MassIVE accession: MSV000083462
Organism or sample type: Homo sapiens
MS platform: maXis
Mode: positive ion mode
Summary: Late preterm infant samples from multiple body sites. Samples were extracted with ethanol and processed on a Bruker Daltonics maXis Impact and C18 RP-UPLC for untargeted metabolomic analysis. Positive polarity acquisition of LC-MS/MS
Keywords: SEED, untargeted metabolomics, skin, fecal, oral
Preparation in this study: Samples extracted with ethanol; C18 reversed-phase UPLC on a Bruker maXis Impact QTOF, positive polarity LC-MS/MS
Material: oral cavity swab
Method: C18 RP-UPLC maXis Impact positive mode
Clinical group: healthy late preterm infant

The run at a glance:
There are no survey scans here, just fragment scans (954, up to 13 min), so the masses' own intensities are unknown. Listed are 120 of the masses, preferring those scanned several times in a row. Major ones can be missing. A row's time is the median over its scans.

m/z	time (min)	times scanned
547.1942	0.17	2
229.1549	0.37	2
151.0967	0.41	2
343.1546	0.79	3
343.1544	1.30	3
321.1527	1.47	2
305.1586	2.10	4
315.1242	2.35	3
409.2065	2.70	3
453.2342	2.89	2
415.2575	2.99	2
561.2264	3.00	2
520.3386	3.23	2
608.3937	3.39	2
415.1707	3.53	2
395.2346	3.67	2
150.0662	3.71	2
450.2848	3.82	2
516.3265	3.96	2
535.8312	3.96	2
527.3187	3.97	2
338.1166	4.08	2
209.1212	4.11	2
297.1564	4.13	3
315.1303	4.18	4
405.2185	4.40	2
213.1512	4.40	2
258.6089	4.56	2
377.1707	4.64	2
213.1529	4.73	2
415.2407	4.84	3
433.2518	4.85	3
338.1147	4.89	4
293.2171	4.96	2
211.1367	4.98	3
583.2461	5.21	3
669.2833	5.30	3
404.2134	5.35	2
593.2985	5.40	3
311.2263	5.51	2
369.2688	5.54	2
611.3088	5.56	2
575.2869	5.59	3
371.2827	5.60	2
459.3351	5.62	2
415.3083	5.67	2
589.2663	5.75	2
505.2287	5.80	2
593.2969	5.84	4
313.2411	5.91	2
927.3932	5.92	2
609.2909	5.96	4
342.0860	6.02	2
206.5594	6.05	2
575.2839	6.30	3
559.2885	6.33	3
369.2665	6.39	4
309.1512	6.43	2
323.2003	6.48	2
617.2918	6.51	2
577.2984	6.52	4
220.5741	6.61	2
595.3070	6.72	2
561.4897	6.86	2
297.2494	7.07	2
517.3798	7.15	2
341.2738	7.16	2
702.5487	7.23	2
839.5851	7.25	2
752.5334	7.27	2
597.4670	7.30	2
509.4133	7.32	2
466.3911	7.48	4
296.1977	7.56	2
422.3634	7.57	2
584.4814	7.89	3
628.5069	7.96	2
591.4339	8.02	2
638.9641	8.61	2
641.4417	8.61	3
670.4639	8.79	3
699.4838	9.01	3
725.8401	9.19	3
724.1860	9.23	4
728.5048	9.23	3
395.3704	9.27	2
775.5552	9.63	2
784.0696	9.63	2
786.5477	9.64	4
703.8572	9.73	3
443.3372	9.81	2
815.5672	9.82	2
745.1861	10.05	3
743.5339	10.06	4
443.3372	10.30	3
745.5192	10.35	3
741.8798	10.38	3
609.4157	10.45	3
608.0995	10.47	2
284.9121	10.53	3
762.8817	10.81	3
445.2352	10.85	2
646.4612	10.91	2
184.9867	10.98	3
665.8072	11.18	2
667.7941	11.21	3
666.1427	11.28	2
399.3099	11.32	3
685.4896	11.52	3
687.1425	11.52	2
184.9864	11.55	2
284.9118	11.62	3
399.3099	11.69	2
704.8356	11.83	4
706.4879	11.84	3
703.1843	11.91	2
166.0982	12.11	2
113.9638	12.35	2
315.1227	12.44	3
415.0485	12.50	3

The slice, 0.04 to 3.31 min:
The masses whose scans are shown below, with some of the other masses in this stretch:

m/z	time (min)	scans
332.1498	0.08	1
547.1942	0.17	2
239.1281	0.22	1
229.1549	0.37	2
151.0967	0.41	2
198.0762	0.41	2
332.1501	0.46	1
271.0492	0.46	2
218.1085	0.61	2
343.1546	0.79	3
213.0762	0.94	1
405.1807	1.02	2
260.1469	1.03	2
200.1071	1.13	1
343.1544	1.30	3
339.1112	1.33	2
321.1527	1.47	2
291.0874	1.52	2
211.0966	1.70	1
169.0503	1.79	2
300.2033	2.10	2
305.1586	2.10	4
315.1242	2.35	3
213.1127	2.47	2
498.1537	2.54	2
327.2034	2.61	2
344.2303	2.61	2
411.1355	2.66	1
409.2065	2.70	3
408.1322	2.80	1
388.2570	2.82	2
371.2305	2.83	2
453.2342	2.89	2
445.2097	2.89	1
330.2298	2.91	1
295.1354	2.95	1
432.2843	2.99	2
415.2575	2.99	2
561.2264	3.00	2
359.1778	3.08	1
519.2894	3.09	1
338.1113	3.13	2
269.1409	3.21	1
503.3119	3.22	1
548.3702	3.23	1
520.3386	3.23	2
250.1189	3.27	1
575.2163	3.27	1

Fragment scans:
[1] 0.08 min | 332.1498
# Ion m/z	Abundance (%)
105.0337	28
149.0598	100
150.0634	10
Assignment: [M+NH4]+ of C18H18O5: Diethylene glycol dibenzoate, O=C(OCCOCCOC(=O)c1ccccc1)c1ccccc1. Estimated probability 0.97. Class: Benzene and substituted derivatives.
Ranked candidates for C18H18O5 [M+NH4]+: Diethylene glycol dibenzoate, O=C(OCCOCCOC(=O)c1ccccc1)c1ccccc1 (97%); other (3%)
Peaks: 149.0598 C9H9O2+ (piece *CCOC(=O)c1ccccc1); 105.0337 C7H5O+ benzoyl

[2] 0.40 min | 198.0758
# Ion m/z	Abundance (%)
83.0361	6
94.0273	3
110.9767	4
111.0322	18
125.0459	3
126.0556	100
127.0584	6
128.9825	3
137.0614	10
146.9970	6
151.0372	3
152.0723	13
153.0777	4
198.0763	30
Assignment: Ion formula probably C9H12NO4+. Estimated probability 0.62.
Peaks: 198.0763 precursor; 152.0723 C8H10NO2+ (CH2O2 lost); 137.0614 C8H9O2+ (CH3NO2 lost); 126.0556 C6H8NO2+ (C3H4O2 lost)

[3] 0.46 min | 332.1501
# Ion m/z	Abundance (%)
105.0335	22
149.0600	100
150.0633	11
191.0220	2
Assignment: [M+NH4]+ of C18H18O5: Diethylene glycol dibenzoate, O=C(OCCOCCOC(=O)c1ccccc1)c1ccccc1. Estimated probability 0.97. Class: Benzene and substituted derivatives.
Ranked candidates for C18H18O5 [M+NH4]+: Diethylene glycol dibenzoate, O=C(OCCOCCOC(=O)c1ccccc1)c1ccccc1 (97%); other (3%)
Peaks: 149.0600 C9H9O2+ (piece *CCOC(=O)c1ccccc1); 105.0335 C7H5O+ benzoyl

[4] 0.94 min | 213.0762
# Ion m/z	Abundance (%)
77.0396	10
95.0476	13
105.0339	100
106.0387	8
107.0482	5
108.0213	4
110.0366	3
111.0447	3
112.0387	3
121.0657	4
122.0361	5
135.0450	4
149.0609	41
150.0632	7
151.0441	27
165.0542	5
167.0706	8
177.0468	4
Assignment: C10H13O5+; most likely C10H12O5 as [M+H]+. No structure assigned. Estimated probability 0.92.
Peaks: 167.0706 C9H11O3+ (CH2O2 lost); 165.0542 C9H9O3+ (CH4O2 lost); 149.0609 C9H9O2+ (CH2O2 + H2O lost); 135.0450 C8H7O2+ (C2H6O3 lost); 107.0482 C7H7O+; 105.0339 C7H5O+; 95.0476 C6H7O+; 77.0396 C6H5+

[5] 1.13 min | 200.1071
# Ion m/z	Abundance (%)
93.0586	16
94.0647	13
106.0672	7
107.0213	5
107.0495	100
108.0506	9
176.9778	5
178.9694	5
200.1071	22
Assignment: C13H14NO+; most likely C13H13NO as [M+H]+. No structure assigned. Estimated probability 0.99.
Peaks: 200.1071 precursor; 107.0495 C7H7O+ (C6H7N lost); 106.0672 C7H8N+ (C6H6O lost); 94.0647 C6H8N+

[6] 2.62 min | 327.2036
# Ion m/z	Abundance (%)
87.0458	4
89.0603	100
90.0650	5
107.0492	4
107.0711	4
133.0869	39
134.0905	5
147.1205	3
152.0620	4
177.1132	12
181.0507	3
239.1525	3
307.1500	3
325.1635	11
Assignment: [M+H]+ of C14H30O8: heptaethylene glycol, OCCOCCOCCOCCOCCOCCOCCO. Estimated probability 0.93. Class: Organooxygen compounds.
Ranked candidates for C14H30O8 [M+H]+: heptaethylene glycol, OCCOCCOCCOCCOCCOCCOCCO (93%); other (7%)
Peaks: 177.1132 C8H17O4+ (piece *CCOCCOCCOCCO); 133.0869 C6H13O3+ (piece *CCOCCOCCO); 107.0711 C4H11O3+ (piece *OCCOCCO); 89.0603 C4H9O2+ (piece *CCOCCO); 87.0458 C4H7O2+

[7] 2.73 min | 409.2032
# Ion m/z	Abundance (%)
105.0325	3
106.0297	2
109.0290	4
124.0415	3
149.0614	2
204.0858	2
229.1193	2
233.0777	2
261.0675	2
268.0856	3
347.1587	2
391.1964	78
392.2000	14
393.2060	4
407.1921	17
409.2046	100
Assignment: Ranked ion formulas (unconfirmed): C23H26FN4O2+, score 0.79. Top candidate: [M+H]+ of C23H25FN4O2. Assuming C23H26FN4O2+: fragments: 391.1964 C23H24FN4O+, 109.0290 C6H5O2+.

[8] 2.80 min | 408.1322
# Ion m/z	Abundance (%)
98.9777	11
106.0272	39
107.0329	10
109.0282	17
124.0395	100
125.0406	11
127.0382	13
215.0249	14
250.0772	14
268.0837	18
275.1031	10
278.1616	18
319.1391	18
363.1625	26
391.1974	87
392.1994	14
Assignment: C19H22NO9+; most likely C19H21NO9 as [M+H]+. No structure assigned. Estimated probability 0.93. Class: Organooxygen compounds.
Peaks: 268.0837 C12H14NO6+; 127.0382 C6H7O3+; 124.0395 C6H6NO2+; 109.0282 C6H5O2+; 106.0272 C6H4NO+

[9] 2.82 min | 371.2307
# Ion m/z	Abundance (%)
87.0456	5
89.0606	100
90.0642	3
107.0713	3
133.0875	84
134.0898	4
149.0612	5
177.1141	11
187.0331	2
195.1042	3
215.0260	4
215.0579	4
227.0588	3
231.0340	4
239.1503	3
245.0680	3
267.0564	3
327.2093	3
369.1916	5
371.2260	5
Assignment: [M+H]+ of C16H34O9: Octaethylene glycol, OCCOCCOCCOCCOCCOCCOCCOCCO. Estimated probability 0.91. Class: Organooxygen compounds.
Ranked candidates for C16H34O9 [M+H]+: Octaethylene glycol, OCCOCCOCCOCCOCCOCCOCCOCCO (91%); other (9%)
Peaks: 371.2260 precursor; 177.1141 C8H17O4+ (piece *CCOCCOCCOCCO); 149.0612 C9H9O2+; 133.0875 C6H13O3+ (piece *CCOCCOCCO); 89.0606 C4H9O2+ (piece *CCOCCO); 87.0456 C4H7O2+

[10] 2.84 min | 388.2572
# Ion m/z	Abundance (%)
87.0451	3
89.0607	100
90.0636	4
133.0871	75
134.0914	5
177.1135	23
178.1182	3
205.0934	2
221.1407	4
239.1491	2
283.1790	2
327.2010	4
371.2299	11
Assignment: Comes out with scan 9, and the two masses fit one molecule, C16H34O9, as [M+H]+ there and [M+NH4]+ here. [M+NH4]+ of C16H34O9: Octaethylene glycol, OCCOCCOCCOCCOCCOCCOCCOCCO. Estimated probability 0.93. Class: Organooxygen compounds.
Ranked candidates for C16H34O9 [M+NH4]+: Octaethylene glycol, OCCOCCOCCOCCOCCOCCOCCOCCO (93%); other (7%)
Peaks: 371.2299 C16H35O9+ (NH3 lost); 327.2010 C14H31O8+ (piece *OCCOCCOCCOCCOCCOCCOCCO); 177.1135 C8H17O4+ (piece *CCOCCOCCOCCO); 133.0871 C6H13O3+ (piece *CCOCCOCCO); 89.0607 C4H9O2+ (piece *CCOCCO)

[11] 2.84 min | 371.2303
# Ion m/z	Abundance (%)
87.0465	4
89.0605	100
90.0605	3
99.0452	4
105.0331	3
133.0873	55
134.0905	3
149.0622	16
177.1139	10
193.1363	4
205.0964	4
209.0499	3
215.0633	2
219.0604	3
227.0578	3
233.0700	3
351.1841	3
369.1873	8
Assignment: Tentatively Octaethylene glycol, OCCOCCOCCOCCOCCOCCOCCOCCO or a related isomer (C16H34O9, [M+H]+). This ion alone may not settle the call. Estimated probability 0.52.
Peaks: 177.1139 C8H17O4+; 133.0873 C6H13O3+; 99.0452 C5H7O2+; 89.0605 C4H9O2+

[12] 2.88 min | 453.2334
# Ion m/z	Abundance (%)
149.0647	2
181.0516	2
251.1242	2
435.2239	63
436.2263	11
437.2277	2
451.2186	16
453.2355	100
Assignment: C19H34N4NaO7+; most likely C19H34N4O7 as [M+Na]+. No structure assigned. This ion alone may not settle the call. Estimated probability 0.89.
Peaks: 453.2355 precursor; 435.2239 C19H32N4NaO6+ (H2O lost)

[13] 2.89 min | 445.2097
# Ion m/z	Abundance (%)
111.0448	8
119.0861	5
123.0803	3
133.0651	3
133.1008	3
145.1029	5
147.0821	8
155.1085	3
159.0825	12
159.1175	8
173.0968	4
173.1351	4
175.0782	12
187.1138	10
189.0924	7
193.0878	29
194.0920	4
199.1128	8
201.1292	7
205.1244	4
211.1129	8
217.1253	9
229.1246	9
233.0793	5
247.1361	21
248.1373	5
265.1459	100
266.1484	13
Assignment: C21H32O10, [M+H]+, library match (level 2). SMILES CC(C=CC1(O)C2(C)COC1(C)CC(OC1OC(CO)C(O)C(O)C1O)C2)=CC(=O)O A positional isomer or stereoisomer could give the same spectrum.
Peaks: 265.1459 C15H21O4+; 247.1361 C15H19O3+; 229.1246 C15H17O2+; 217.1253 C14H17O2+; 211.1129 C15H15O+; 205.1244 C13H17O2+; 201.1292 C14H17O+; 199.1128 C14H15O+; 193.0878 C11H13O3+; 189.0924 C12H13O2+; 187.1138 C13H15O+; 173.0968 C12H13O+; 159.1175 C12H15+; 159.0825 C11H11O+; 147.0821 C10H11O+; 145.1029 C11H13+; 133.1008 C10H13+; 133.0651 C9H9O+; 123.0803 C8H11O+; 119.0861 C9H11+; 111.0448 C6H7O2+

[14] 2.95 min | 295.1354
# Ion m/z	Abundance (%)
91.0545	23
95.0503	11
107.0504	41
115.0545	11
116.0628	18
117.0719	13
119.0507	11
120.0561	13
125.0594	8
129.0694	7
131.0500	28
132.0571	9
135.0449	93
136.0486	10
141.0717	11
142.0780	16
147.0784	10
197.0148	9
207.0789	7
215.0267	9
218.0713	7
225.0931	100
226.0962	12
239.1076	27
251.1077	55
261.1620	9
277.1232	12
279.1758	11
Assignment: Ion formula C19H19O3+; adduct and structure open. Estimated probability 1.00.
Peaks: 277.1232 C19H17O2+ (H2O lost); 251.1077 C17H15O2+ (C2H4O lost); 239.1076 C16H15O2+ (C3H4O lost); 225.0931 C15H13O2+ (C4H6O lost); 207.0789 C15H11O+ (C4H8O2 lost); 141.0717 C11H9+; 135.0449 C8H7O2+; 131.0500 C9H7O+; 129.0694 C10H9+; 125.0594 C7H9O2+; 119.0507 C8H7O+; 117.0719 C9H9+; 115.0545 C9H7+; 107.0504 C7H7O+; 95.0503 C6H7O+; 91.0545 C7H7+

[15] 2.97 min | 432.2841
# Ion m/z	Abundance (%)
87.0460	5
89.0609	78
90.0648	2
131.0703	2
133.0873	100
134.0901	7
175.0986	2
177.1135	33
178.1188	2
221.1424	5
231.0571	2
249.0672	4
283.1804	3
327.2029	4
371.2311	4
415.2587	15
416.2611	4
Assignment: [M+NH4]+ of C18H38O10, probably Nonaethylene glycol, OCCOCCOCCOCCOCCOCCOCCOCCOCCO. Estimated probability 0.87. Class: Organooxygen compounds.
Ranked candidates for C18H38O10 [M+NH4]+: Nonaethylene glycol, OCCOCCOCCOCCOCCOCCOCCOCCOCCO (87%); other (13%)
Peaks: 415.2587 C18H39O10+ (NH3 lost); 177.1135 C8H17O4+ (piece *CCOCCOCCOCCO); 133.0873 C6H13O3+ (piece *CCOCCOCCO); 89.0609 C4H9O2+ (piece *CCOCCO); 87.0460 C4H7O2+

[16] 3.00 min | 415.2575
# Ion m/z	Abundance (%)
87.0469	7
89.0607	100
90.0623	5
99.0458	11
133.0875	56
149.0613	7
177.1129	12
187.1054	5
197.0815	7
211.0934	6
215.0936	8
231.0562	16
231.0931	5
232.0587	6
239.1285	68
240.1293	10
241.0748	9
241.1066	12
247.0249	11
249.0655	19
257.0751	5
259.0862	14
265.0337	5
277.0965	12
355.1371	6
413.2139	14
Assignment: Appears at about the same time as scan 15, and together they fit one molecule, C18H38O10, as [M+NH4]+ there and [M+H]+ here. [M+H]+ of C18H38O10, probably Nonaethylene glycol, OCCOCCOCCOCCOCCOCCOCCOCCOCCO. A better scan would help confirm this. Estimated probability 0.76.
Ranked candidates for C18H38O10 [M+H]+: Nonaethylene glycol, OCCOCCOCCOCCOCCOCCOCCOCCOCCO (76%); other (24%)
Peaks: 215.0936 C10H15O5+; 197.0815 C10H13O4+; 177.1129 C8H17O4+ (piece *CCOCCOCCOCCO); 149.0613 C9H9O2+; 133.0875 C6H13O3+ (piece *CCOCCOCCO); 99.0458 C5H7O2+; 89.0607 C4H9O2+ (piece *CCOCCO)

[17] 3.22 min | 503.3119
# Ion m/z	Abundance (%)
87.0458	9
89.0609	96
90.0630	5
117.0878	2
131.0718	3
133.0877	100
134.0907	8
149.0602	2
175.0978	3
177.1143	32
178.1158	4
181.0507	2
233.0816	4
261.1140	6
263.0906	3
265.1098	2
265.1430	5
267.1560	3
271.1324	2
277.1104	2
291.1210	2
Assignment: [M+H]+ of C22H46O12: undecaethylene glycol, OCCOCCOCCOCCOCCOCCOCCOCCOCCOCCOCCO. Estimated probability 0.95. Class: Organooxygen compounds.
Ranked candidates for C22H46O12 [M+H]+: undecaethylene glycol, OCCOCCOCCOCCOCCOCCOCCOCCOCCOCCOCCO (95%); other (5%)
Peaks: 265.1430 C15H21O4+; 261.1140 C15H17O4+; 177.1143 C8H17O4+ (piece *CCOCCOCCOCCO); 133.0877 C6H13O3+ (piece *CCOCCOCCO); 89.0609 C4H9O2+ (piece *CCOCCO); 87.0458 C4H7O2+

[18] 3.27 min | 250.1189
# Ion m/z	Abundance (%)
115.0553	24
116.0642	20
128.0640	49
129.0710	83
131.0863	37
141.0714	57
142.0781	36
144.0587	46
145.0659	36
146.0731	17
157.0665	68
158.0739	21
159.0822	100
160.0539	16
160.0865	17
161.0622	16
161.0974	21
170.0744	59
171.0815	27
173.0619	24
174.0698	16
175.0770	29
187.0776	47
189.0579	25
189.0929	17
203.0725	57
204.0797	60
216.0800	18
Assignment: Ion formula C14H17O4+; adduct and structure open. What was isolated is the M+1 isotope of that ion. Estimated probability 0.91.

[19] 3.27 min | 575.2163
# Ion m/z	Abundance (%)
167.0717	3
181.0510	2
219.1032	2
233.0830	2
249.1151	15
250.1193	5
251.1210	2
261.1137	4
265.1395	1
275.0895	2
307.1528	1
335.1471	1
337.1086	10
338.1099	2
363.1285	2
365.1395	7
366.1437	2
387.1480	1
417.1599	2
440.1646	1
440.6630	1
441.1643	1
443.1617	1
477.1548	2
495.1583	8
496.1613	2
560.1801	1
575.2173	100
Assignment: [M+Na]+ of C27H36O12; probably Lyoniside, COc1cc(C2c3c(cc(OC)c(O)c3OC)CC(CO)C2COC2OCC(O)C(O)C2O)cc(OC)c1O or a near isomer. Estimated probability 0.86.
Ranked candidates for C27H36O12 [M+Na]+: Lyoniside, COc1cc(C2c3c(cc(OC)c(O)c3OC)CC(CO)C2COC2OCC(O)C(O)C2O)cc(OC)c1O (42%); other (58%)
Peaks: 575.2173 precursor; 417.1599 C22H25O8+; 265.1395 C13H22NaO4+; 261.1137 C15H17O4+; 249.1151 C14H17O4+; 233.0830 C13H13O4+; 219.1032 C13H15O3+; 181.0510 C9H9O4+; 167.0717 C9H11O3+

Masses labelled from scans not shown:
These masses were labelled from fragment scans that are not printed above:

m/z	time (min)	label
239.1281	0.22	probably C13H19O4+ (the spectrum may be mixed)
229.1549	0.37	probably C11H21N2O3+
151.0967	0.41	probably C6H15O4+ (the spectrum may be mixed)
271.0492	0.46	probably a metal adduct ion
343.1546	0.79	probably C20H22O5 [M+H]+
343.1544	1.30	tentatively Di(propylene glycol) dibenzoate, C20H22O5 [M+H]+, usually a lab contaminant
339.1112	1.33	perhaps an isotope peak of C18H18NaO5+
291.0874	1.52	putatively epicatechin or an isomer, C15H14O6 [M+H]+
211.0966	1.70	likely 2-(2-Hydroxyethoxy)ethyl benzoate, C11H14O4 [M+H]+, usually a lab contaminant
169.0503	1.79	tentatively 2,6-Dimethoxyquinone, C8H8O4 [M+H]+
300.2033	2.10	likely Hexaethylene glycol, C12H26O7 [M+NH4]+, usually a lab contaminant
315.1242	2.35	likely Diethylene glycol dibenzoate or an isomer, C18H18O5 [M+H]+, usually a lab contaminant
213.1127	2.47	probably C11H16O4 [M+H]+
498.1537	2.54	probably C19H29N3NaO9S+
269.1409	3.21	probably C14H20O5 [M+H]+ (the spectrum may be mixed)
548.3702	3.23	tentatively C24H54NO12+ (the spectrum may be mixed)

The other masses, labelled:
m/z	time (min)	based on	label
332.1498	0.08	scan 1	Diethylene glycol dibenzoate, C18H18O5 [M+NH4]+, usually a lab contaminant
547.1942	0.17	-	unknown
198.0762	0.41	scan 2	tentatively C9H12NO4+
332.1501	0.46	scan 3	Diethylene glycol dibenzoate, C18H18O5 [M+NH4]+, usually a lab contaminant
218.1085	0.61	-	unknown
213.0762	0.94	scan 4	probably C10H12O5 [M+H]+
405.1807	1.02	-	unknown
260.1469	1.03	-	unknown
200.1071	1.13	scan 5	probably C13H13NO [M+H]+
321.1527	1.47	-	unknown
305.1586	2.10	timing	probably [M+Na]+ of the molecule that gives 300.2033 (likely Hexaethylene glycol), usually a lab contaminant
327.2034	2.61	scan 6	heptaethylene glycol, C14H30O8 [M+H]+, usually a lab contaminant
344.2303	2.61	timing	probably [M+NH4]+ of the molecule that gives 327.2034 (heptaethylene glycol), usually a lab contaminant
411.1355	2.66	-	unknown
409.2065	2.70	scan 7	unknown
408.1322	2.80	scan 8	probably C19H21NO9 [M+H]+
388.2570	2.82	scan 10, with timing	probably [M+NH4]+ of the molecule that gives 371.2305 (Octaethylene glycol), usually a lab contaminant
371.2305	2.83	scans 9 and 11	Octaethylene glycol, C16H34O9 [M+H]+, usually a lab contaminant
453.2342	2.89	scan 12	probably C19H34N4O7 [M+Na]+
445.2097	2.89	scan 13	putatively CC(C=CC1(O)C2(C)COC1(C)CC(OC1OC(CO)C(O)C(O)C1O)C2)=CC(=O)O or an isomer, C21H32O10 [M+H]+
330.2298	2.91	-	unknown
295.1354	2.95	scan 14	C19H19O3+
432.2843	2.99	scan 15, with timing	probably [M+NH4]+ of the molecule that gives 415.2575 (likely Nonaethylene glycol), usually a lab contaminant
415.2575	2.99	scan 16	likely Nonaethylene glycol, C18H38O10 [M+H]+, usually a lab contaminant
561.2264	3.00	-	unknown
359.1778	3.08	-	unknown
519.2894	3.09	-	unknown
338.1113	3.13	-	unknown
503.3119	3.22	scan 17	undecaethylene glycol, C22H46O12 [M+H]+, usually a lab contaminant
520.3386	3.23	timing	probably [M+NH4]+ of the molecule that gives 503.3119 (undecaethylene glycol), usually a lab contaminant
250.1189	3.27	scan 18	perhaps an isotope peak of C14H17O4+
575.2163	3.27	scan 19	likely Lyoniside or an isomer, C27H36O12 [M+Na]+

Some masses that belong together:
- At 2.10 min, 2 masses probably come from one molecule, likely Hexaethylene glycol (C12H26O7), usually a lab contaminant: 300.2033 [M+NH4]+ and 305.1586 [M+Na]+.
- At 2.61 min, 2 masses probably come from one molecule, heptaethylene glycol (C14H30O8), usually a lab contaminant: 327.2034 [M+H]+ and 344.2303 [M+NH4]+.
- At 2.83 min, 2 masses probably come from one molecule, Octaethylene glycol (C16H34O9), usually a lab contaminant: 371.2305 [M+H]+ and 388.2570 [M+NH4]+.
- At 2.99 min, 2 masses probably come from one molecule, likely Nonaethylene glycol (C18H38O10), usually a lab contaminant: 415.2575 [M+H]+ and 432.2843 [M+NH4]+.
- At 3.22 min, 2 masses probably come from one molecule, undecaethylene glycol (C22H46O12), usually a lab contaminant: 503.3119 [M+H]+ and 520.3386 [M+NH4]+.